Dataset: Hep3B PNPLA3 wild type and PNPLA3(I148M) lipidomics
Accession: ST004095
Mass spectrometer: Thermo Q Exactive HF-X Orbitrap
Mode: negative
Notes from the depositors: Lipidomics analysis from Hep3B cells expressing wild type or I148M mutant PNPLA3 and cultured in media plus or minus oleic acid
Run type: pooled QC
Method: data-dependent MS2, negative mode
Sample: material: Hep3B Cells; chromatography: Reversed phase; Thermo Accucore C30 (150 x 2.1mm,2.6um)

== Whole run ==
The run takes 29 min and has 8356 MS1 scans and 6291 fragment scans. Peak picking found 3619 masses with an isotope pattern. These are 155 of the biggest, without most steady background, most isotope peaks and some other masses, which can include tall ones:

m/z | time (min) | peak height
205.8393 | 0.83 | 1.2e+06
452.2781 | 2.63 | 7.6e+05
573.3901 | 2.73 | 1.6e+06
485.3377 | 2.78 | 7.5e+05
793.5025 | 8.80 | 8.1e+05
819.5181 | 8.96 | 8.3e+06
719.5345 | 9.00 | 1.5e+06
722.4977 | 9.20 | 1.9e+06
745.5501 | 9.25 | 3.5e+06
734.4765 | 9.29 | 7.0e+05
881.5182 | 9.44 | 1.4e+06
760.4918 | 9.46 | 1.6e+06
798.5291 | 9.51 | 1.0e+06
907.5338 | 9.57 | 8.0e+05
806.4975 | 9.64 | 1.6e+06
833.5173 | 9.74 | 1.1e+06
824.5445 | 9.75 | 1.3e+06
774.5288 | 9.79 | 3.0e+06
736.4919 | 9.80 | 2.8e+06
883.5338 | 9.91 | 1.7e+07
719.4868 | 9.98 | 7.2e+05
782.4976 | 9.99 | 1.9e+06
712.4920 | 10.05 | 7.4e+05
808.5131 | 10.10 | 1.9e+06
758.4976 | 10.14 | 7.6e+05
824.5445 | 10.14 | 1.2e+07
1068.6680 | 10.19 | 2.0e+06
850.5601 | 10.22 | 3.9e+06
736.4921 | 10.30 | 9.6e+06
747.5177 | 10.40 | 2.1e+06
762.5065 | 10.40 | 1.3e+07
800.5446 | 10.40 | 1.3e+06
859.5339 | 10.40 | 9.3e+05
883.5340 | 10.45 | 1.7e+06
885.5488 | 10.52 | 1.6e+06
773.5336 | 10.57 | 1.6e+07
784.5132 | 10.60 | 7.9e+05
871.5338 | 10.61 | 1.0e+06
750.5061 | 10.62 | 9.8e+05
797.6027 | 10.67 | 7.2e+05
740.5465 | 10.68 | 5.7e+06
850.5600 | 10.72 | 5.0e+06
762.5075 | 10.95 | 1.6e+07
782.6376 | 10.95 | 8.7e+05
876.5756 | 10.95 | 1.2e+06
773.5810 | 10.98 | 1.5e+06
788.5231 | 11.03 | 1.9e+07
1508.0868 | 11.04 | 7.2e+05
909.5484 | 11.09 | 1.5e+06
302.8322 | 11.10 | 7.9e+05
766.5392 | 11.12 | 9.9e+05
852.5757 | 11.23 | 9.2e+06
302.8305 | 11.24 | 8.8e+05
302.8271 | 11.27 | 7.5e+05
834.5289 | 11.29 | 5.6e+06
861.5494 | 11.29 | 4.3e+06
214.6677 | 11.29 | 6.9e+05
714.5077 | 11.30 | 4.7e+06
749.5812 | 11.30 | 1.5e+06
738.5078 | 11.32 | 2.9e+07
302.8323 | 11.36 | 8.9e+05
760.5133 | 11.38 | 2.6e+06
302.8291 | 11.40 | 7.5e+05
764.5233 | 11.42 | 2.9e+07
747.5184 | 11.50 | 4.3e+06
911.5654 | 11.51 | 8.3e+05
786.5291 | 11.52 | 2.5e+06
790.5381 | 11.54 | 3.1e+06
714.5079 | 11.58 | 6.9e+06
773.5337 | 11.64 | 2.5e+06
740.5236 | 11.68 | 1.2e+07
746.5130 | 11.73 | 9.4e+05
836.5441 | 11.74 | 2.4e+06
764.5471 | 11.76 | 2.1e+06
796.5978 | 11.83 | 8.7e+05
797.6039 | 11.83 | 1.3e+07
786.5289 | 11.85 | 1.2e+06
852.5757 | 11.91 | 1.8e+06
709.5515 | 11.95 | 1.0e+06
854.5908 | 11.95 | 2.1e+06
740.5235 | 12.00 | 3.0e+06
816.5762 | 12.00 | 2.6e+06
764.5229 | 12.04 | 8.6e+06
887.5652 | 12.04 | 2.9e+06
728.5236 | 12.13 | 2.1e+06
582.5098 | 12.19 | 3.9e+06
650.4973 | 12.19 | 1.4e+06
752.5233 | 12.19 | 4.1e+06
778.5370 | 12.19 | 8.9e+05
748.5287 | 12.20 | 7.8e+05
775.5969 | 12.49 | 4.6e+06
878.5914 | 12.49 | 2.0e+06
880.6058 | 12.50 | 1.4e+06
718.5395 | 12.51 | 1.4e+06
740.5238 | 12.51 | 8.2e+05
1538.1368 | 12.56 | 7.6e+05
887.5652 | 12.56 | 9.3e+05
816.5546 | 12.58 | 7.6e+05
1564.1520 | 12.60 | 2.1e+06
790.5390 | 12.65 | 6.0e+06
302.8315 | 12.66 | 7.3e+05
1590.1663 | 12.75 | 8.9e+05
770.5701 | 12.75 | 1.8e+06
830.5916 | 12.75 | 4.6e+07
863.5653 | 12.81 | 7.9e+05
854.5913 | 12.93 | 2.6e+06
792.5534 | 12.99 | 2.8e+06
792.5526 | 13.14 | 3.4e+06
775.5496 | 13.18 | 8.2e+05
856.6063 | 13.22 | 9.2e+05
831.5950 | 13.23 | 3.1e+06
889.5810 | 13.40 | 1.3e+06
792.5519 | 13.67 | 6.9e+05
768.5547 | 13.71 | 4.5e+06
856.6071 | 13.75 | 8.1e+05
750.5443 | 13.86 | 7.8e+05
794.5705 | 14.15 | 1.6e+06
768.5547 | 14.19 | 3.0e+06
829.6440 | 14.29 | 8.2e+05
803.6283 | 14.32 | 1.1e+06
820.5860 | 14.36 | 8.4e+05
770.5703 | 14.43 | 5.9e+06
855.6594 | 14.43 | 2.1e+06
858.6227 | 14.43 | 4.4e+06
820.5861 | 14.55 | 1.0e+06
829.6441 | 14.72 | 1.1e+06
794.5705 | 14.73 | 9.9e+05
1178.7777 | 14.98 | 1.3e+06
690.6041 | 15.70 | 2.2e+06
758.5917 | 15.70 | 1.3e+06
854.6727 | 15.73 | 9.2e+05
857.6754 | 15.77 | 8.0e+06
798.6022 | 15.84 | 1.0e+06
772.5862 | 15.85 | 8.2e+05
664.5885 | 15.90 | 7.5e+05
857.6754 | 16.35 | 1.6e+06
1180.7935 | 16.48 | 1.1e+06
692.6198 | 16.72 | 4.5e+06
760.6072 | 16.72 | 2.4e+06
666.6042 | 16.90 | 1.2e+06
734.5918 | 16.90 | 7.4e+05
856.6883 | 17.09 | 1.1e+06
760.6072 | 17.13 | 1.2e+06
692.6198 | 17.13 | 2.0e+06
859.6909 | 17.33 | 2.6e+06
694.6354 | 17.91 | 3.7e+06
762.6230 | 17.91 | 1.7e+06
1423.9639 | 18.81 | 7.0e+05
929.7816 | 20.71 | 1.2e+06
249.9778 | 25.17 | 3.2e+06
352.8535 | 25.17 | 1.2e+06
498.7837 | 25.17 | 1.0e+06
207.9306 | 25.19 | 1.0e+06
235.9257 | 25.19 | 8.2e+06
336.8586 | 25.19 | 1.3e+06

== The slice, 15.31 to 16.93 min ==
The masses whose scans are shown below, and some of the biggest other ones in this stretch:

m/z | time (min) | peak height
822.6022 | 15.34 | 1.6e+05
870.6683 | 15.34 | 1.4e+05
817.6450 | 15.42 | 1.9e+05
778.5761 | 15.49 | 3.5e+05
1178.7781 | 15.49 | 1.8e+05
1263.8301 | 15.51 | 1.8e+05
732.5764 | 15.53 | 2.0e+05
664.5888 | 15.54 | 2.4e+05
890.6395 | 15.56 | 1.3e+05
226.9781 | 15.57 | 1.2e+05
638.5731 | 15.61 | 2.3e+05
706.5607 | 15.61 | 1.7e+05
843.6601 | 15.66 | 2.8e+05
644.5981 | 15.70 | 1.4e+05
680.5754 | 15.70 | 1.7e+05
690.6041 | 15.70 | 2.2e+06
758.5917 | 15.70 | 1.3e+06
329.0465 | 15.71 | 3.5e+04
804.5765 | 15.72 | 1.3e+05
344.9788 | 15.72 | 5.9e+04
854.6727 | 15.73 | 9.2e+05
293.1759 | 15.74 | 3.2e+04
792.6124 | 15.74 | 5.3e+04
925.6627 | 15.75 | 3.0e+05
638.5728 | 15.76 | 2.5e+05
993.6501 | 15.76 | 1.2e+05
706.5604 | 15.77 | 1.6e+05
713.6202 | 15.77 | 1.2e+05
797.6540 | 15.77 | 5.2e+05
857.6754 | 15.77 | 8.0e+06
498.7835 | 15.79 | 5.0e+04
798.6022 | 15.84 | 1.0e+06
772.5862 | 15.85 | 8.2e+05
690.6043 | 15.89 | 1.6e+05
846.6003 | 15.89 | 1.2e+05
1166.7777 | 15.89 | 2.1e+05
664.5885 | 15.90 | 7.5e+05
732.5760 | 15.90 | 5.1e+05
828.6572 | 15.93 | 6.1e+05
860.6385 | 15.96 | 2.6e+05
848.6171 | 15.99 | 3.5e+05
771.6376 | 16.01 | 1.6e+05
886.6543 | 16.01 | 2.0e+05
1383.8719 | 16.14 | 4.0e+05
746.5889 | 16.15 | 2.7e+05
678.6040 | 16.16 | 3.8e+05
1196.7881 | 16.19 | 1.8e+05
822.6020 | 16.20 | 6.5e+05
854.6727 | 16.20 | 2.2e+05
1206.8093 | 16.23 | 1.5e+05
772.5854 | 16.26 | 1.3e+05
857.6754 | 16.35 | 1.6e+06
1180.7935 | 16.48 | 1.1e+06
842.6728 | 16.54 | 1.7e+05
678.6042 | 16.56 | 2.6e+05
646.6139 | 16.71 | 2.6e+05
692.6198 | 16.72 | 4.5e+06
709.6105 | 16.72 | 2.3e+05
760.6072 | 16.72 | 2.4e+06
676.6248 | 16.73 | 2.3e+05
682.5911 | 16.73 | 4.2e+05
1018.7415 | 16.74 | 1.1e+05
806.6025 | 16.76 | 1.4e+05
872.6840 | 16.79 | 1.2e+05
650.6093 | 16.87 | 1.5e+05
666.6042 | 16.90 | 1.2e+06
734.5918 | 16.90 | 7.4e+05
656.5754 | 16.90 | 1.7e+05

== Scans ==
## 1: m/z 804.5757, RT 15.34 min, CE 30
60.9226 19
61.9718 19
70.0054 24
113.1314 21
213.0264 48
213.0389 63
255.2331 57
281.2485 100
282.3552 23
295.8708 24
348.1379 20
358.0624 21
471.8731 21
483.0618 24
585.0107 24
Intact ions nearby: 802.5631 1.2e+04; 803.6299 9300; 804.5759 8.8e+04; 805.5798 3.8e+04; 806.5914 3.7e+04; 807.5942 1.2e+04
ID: Ion formula C43H83NO10P-; adduct and structure open.

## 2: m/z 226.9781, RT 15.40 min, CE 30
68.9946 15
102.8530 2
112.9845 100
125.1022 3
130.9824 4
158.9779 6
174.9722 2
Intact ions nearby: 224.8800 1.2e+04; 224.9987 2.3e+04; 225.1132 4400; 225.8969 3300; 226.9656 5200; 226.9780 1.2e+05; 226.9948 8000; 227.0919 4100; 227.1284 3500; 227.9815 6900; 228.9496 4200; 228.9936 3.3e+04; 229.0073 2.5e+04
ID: Reads as inorganic or metal-containing ion. This scan alone may not settle the call.

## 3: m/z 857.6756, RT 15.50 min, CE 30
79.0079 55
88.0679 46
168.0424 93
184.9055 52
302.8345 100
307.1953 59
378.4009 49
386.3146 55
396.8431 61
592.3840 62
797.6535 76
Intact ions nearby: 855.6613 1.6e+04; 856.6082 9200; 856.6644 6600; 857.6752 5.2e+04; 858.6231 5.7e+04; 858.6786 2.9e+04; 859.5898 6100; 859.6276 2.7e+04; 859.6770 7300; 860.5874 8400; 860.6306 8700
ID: Fragments are those of a sphingomyelin. Mass fits SM 42:2;O2, C47H93N2O6P, as [M+HCOO]-. Only the total of carbons and double bonds is known.
Peaks:
- 797.6535: C46H90N2O6P- loss of C2H4O2
- 168.0424: C4H11NO4P-

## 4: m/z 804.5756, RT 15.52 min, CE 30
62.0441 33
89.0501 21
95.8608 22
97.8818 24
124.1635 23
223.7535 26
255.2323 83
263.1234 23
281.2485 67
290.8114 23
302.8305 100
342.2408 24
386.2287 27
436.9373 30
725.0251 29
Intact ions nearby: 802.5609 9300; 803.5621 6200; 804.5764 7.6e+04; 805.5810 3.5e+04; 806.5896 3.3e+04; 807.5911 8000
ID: Tentative composition C43H83NO10P-. Much of the strong signal is not assigned to this ion.

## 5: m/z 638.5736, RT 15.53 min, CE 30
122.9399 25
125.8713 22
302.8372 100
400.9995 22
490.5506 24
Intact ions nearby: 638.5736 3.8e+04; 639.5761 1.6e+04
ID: Reads as inorganic or metal-containing ion.

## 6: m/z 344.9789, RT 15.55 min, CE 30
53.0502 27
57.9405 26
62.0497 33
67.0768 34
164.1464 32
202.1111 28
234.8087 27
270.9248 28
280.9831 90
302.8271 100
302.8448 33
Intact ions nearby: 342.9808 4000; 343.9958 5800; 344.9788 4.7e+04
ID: Reads as inorganic or metal-containing ion. This scan alone may not settle the call.

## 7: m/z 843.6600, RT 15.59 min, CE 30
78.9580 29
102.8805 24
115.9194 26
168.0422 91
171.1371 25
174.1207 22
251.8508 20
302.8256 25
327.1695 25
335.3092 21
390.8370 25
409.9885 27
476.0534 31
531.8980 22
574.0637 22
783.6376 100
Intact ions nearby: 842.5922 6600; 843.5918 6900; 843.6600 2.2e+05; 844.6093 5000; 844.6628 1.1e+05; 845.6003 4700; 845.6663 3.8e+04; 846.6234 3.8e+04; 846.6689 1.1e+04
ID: Lipid: SM 41:2;O2 (C46H91N2O6P, [M+HCOO]-). Only the total of carbons and double bonds is known.
Peaks:
- 783.6376: C45H88N2O6P- loss of C2H4O2
- 327.1695: C12H28N2O6P-
- 168.0422: C4H11NO4P-

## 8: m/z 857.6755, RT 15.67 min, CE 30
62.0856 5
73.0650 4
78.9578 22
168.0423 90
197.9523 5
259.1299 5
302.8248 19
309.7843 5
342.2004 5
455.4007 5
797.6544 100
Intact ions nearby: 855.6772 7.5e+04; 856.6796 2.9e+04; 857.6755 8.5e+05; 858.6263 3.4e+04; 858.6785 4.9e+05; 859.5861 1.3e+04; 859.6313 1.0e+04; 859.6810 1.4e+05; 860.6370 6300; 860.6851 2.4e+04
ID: Lipid: SM 42:2;O2 (C47H93N2O6P, [M+HCOO]-). Sum composition; the individual chains are not resolved.
Peaks:
- 797.6544: C46H90N2O6P- loss of C2H4O2
- 259.1299: C11H19N2O5-
- 168.0423: C4H11NO4P-
- 73.0650: C4H9O-

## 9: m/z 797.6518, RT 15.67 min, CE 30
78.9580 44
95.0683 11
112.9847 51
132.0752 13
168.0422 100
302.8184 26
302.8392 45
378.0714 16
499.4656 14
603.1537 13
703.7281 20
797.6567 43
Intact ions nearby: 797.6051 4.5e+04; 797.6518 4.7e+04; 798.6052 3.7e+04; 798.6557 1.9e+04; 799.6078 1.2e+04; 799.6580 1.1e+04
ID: Appears at about the same time as scan 3, whose fragments include this mass, so it may be a piece broken off in the ion source. Without that clue: Ion formula C46H90N2O6P-; adduct and structure open. This ion alone may not settle the call.

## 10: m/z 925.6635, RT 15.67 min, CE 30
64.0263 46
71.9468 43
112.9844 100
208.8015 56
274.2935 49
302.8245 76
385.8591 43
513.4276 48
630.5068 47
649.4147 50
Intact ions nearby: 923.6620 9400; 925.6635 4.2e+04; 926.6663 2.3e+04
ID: Comes out with scan 3, and the two masses fit one molecule, C47H93N2O6P, as [M+HCOO]- there and [M+HCOO+HCOONa]- here. That would make the ion C49H95N2NaO10P-.

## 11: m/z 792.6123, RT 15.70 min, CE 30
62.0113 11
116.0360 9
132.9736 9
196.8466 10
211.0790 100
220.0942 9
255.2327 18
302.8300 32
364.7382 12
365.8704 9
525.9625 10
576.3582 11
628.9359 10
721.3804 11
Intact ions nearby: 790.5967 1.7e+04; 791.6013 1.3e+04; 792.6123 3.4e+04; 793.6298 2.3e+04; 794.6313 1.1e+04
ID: Tentative composition C43H87NO9P-. Much of the strong signal is not assigned to this ion.

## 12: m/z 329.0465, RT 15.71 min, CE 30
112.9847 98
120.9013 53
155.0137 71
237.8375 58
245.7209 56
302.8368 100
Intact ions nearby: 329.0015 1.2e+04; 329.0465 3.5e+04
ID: Reads as inorganic or metal-containing ion.

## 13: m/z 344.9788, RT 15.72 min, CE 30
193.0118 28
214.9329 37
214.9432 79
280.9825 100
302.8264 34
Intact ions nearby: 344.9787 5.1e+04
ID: Reads as inorganic or metal-containing ion.

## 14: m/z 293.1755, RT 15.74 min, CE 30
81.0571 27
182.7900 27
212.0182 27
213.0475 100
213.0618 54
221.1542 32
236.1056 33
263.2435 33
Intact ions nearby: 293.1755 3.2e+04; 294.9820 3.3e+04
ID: Tentative composition C17H25O4-. Much of the strong signal is not assigned to this ion.

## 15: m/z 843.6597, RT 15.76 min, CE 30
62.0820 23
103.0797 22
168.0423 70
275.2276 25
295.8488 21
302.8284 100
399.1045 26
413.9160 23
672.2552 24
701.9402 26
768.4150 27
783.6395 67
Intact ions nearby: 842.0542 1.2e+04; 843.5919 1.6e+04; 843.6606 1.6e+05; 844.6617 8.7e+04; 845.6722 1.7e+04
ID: sphingomyelin; SM 41:2;O2; C46H91N2O6P; [M+HCOO]-. Only the total of carbons and double bonds is known.
Peaks:
- 783.6395: C45H88N2O6P- loss of C2H4O2
- 168.0423: C4H11NO4P-

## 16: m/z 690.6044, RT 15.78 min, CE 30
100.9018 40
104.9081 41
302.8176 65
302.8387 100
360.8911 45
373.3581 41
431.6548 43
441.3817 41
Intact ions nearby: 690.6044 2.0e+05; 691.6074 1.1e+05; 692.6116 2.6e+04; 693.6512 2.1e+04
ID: Reads as inorganic or metal-containing ion.

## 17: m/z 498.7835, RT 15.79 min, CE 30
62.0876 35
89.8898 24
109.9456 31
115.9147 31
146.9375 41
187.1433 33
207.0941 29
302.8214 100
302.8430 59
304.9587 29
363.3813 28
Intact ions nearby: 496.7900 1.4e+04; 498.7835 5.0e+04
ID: Reads as inorganic or metal-containing ion.

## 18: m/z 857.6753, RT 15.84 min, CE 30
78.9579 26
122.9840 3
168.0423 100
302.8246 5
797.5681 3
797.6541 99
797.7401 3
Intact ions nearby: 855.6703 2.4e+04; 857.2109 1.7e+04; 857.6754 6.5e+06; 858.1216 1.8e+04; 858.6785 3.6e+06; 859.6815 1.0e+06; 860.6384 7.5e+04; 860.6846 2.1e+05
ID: [M+HCOO]- of SM 42:2;O2, C47H93N2O6P (rule-based lipid annotation). Only the total of carbons and double bonds is known.
Peaks:
- 797.6541: C46H90N2O6P- loss of C2H4O2
- 168.0423: C4H11NO4P-

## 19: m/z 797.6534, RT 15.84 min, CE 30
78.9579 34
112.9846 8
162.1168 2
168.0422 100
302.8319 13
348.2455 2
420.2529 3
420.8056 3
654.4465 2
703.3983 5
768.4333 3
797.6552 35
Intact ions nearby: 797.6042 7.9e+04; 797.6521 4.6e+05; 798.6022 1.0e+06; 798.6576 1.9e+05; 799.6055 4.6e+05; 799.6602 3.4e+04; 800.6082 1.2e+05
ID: This mass peaks at the same time as that of scan 3, whose fragments include this mass, so it may be a piece formed before the scan. From this scan alone: Ion C46H90N2O6P-, likely [M-H]- of C46H91N2O6P; structure open. Class: Sphingolipids.
Peaks:
- 797.6552: C46H90N2O6P- precursor
- 168.0422: C4H11NO4P-

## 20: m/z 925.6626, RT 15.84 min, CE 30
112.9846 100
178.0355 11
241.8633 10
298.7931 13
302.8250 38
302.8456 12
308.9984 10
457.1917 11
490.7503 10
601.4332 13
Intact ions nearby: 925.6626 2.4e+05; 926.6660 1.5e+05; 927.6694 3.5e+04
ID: This mass peaks at the same time as that of scan 3, and together they fit one molecule, C47H93N2O6P, as [M+HCOO]- there and [M+HCOO+HCOONa]- here. That would make the ion C49H95N2NaO10P-.
Peaks:
- 308.9984: C7H11NaO10P-
- 178.0355: C5H8NO6-
- 112.9846: C2H2NaO4-

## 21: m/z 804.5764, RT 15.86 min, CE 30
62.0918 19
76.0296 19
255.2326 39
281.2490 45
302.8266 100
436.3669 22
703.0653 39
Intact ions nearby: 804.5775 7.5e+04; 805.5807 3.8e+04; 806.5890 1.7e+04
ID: Tentative composition C43H83NO10P-. Much of the strong signal is not assigned to this ion.

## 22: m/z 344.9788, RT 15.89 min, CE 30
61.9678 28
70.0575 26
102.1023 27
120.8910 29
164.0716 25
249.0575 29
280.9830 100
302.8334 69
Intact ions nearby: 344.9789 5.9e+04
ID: Reads as inorganic or metal-containing ion. This scan alone may not settle the call.

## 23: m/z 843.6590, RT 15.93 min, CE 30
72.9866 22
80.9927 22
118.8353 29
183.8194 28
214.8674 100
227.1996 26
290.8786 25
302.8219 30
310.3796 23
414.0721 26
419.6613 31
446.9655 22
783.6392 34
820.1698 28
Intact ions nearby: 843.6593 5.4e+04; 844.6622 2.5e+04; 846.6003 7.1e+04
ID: Tentative composition C47H92N2O8P-. Much of the strong signal is not assigned to this ion.

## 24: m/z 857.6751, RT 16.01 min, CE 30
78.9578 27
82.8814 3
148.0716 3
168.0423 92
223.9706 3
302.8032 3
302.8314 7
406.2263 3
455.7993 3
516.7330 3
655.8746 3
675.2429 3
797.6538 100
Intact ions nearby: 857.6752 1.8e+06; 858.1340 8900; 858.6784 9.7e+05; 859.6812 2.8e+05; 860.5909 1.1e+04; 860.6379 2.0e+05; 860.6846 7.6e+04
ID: [M+HCOO]- of SM 42:2;O2, C47H93N2O6P (rule-based lipid annotation). Sum composition; the individual chains are not resolved.
Peaks:
- 797.6538: C46H90N2O6P- loss of C2H4O2
- 168.0423: C4H11NO4P-

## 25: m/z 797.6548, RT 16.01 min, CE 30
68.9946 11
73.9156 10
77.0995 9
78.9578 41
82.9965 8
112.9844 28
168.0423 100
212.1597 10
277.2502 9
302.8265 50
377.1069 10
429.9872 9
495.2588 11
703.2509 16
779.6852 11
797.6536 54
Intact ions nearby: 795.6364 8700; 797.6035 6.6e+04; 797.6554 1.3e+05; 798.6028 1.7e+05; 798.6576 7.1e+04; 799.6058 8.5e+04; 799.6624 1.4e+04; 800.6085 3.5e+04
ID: This mass peaks at the same time as that of scan 3, whose fragments include this mass, so it may be a piece broken off in the ion source. Going by this scan only: Ion C46H90N2O6P-, likely [M-H]- of C46H91N2O6P; structure open.

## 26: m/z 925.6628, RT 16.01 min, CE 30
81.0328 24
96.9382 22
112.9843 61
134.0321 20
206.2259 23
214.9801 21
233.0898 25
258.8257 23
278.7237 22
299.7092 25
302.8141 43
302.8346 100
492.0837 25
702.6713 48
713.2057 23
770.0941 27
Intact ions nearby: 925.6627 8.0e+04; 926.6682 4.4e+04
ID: This mass peaks at the same time as that of scan 3, and together they fit one molecule, C47H93N2O6P, as [M+HCOO]- there and [M+HCOO+HCOONa]- here. So this ion is probably C49H95N2NaO10P-.

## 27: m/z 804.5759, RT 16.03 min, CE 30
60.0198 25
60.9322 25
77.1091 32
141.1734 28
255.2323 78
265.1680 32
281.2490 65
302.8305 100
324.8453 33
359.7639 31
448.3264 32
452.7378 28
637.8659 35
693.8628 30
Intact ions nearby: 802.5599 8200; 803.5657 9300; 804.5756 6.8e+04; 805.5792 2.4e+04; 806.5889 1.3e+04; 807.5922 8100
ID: Ion formula C43H83NO10P-; adduct and structure open. Much of the strong signal is not assigned to this ion.

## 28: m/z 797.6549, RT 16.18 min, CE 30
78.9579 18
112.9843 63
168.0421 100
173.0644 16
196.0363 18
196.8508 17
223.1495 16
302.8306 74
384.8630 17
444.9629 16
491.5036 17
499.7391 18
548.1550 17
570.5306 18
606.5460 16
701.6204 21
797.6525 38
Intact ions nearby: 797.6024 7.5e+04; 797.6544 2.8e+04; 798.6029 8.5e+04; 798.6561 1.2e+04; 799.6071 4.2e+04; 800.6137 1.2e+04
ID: This mass peaks at the same time as that of scan 3, whose fragments include this mass, so it may be a piece formed before the scan. From this scan alone: Ion formula C46H90N2O6P-; adduct and structure open. This scan alone may not settle the call. The spectrum may be mixed.

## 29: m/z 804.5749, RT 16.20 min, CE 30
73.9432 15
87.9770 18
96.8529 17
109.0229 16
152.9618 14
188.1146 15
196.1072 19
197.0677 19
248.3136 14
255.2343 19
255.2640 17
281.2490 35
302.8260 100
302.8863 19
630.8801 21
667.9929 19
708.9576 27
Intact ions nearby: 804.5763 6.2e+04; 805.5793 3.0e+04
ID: Tentative composition C43H83NO10P-. Much of the strong signal is not assigned to this ion.

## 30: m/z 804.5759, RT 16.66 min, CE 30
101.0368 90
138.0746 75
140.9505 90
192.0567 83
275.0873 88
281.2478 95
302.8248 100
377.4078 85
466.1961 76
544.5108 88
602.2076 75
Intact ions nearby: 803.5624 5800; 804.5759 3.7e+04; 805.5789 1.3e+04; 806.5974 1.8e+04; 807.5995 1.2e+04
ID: Ion formula C43H83NO10P-; adduct and structure open.

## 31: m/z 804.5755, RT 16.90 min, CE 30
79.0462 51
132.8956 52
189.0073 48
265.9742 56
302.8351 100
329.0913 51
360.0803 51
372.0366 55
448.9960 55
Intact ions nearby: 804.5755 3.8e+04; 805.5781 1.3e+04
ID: Tentative composition C43H83NO10P-. Much of the strong signal is not assigned to this ion.

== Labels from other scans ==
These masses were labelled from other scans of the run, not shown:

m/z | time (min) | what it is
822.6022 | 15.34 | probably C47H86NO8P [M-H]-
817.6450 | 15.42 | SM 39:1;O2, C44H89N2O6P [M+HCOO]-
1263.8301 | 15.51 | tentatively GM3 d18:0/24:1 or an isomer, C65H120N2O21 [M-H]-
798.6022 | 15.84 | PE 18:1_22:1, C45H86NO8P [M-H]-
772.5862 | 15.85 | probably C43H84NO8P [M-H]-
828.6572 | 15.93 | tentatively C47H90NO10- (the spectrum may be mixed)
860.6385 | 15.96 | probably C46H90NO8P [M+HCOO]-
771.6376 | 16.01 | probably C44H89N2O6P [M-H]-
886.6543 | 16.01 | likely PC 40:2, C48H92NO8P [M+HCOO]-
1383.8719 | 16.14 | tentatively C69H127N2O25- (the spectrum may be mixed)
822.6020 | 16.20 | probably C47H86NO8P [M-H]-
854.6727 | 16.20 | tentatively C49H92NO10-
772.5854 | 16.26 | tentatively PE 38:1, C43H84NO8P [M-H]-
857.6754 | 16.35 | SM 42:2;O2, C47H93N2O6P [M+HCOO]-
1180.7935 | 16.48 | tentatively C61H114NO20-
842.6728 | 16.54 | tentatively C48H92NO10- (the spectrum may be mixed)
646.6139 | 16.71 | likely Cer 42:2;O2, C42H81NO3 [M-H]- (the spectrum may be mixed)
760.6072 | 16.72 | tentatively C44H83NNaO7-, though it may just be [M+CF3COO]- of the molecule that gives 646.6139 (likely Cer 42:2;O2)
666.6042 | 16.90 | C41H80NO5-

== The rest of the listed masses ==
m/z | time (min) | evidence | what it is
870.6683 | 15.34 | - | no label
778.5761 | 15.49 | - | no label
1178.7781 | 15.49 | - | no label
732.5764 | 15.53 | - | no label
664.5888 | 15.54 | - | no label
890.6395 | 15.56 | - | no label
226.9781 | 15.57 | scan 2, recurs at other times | probably an inorganic or metal-containing ion (perhaps background, or a peak's tail)
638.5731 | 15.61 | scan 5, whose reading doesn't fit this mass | no label
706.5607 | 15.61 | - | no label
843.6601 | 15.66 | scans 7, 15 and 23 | SM 41:2;O2, C46H91N2O6P [M+HCOO]-
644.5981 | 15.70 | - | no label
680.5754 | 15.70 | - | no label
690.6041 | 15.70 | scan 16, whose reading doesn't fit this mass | no label
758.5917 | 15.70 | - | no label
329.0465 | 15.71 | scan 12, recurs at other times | probably an inorganic or metal-containing ion (perhaps background, or a peak's tail)
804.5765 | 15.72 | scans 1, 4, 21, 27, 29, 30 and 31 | probably C43H83NO10P-
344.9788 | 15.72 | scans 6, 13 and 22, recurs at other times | probably an inorganic or metal-containing ion (perhaps background, or a peak's tail)
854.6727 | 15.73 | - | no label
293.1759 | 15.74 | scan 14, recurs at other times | tentatively C17H25O4- (the spectrum may be mixed) (perhaps background, or a peak's tail)
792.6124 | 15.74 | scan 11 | tentatively C43H87NO9P- (the spectrum may be mixed)
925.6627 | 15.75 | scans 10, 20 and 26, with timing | probably [M+HCOO+HCOONa]- of the molecule that gives 857.6754 (SM 42:2;O2)
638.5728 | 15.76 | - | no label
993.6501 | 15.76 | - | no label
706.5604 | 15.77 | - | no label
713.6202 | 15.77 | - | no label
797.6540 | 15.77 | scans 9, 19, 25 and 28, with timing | C46H90N2O6P-, probably an in-source fragment of the molecule that gives 857.6754 (SM 42:2;O2)
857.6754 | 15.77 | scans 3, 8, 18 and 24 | SM 42:2;O2, C47H93N2O6P [M+HCOO]-
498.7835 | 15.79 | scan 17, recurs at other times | probably an inorganic or metal-containing ion (perhaps background, or a peak's tail)
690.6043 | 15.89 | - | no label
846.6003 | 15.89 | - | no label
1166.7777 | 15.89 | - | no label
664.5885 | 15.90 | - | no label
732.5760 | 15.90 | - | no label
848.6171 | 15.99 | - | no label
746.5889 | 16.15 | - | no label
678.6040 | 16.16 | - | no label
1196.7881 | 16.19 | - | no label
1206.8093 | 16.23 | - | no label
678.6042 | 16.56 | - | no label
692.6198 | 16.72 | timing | probably [M+HCOO]- of the molecule that gives 646.6139 (likely Cer 42:2;O2)
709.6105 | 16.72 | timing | probably [M+NO3]- of the molecule that gives 646.6139 (likely Cer 42:2;O2)
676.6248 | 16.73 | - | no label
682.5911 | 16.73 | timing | probably [M+Cl]- of the molecule that gives 646.6139 (likely Cer 42:2;O2)
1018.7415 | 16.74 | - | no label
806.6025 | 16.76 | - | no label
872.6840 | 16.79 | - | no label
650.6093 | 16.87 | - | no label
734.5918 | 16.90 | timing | probably [M+HCOO+HCOONa]- of the molecule that gives 666.6042 (C40H79NO3)
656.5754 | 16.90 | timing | probably [M+Cl]- of the molecule that gives 666.6042 (C40H79NO3)

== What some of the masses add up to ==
- At 15.77 min, 3 masses probably come from one molecule, SM 42:2;O2 (C47H93N2O6P): 857.6754 [M+HCOO]-, 925.6627 [M+HCOO+HCOONa]- and 797.6540 fragment.
- At 16.71 min, 4 masses probably come from one molecule, likely Cer 42:2;O2 (C42H81NO3): 646.6139 [M-H]-, 692.6198 [M+HCOO]-, 682.5911 [M+Cl]- and 709.6105 [M+NO3]-.
- At 16.90 min, 3 masses probably come from one molecule, C40H79NO3: 666.6042 [M+HCOO]-, 656.5754 [M+Cl]- and 734.5918 [M+HCOO+HCOONa]-.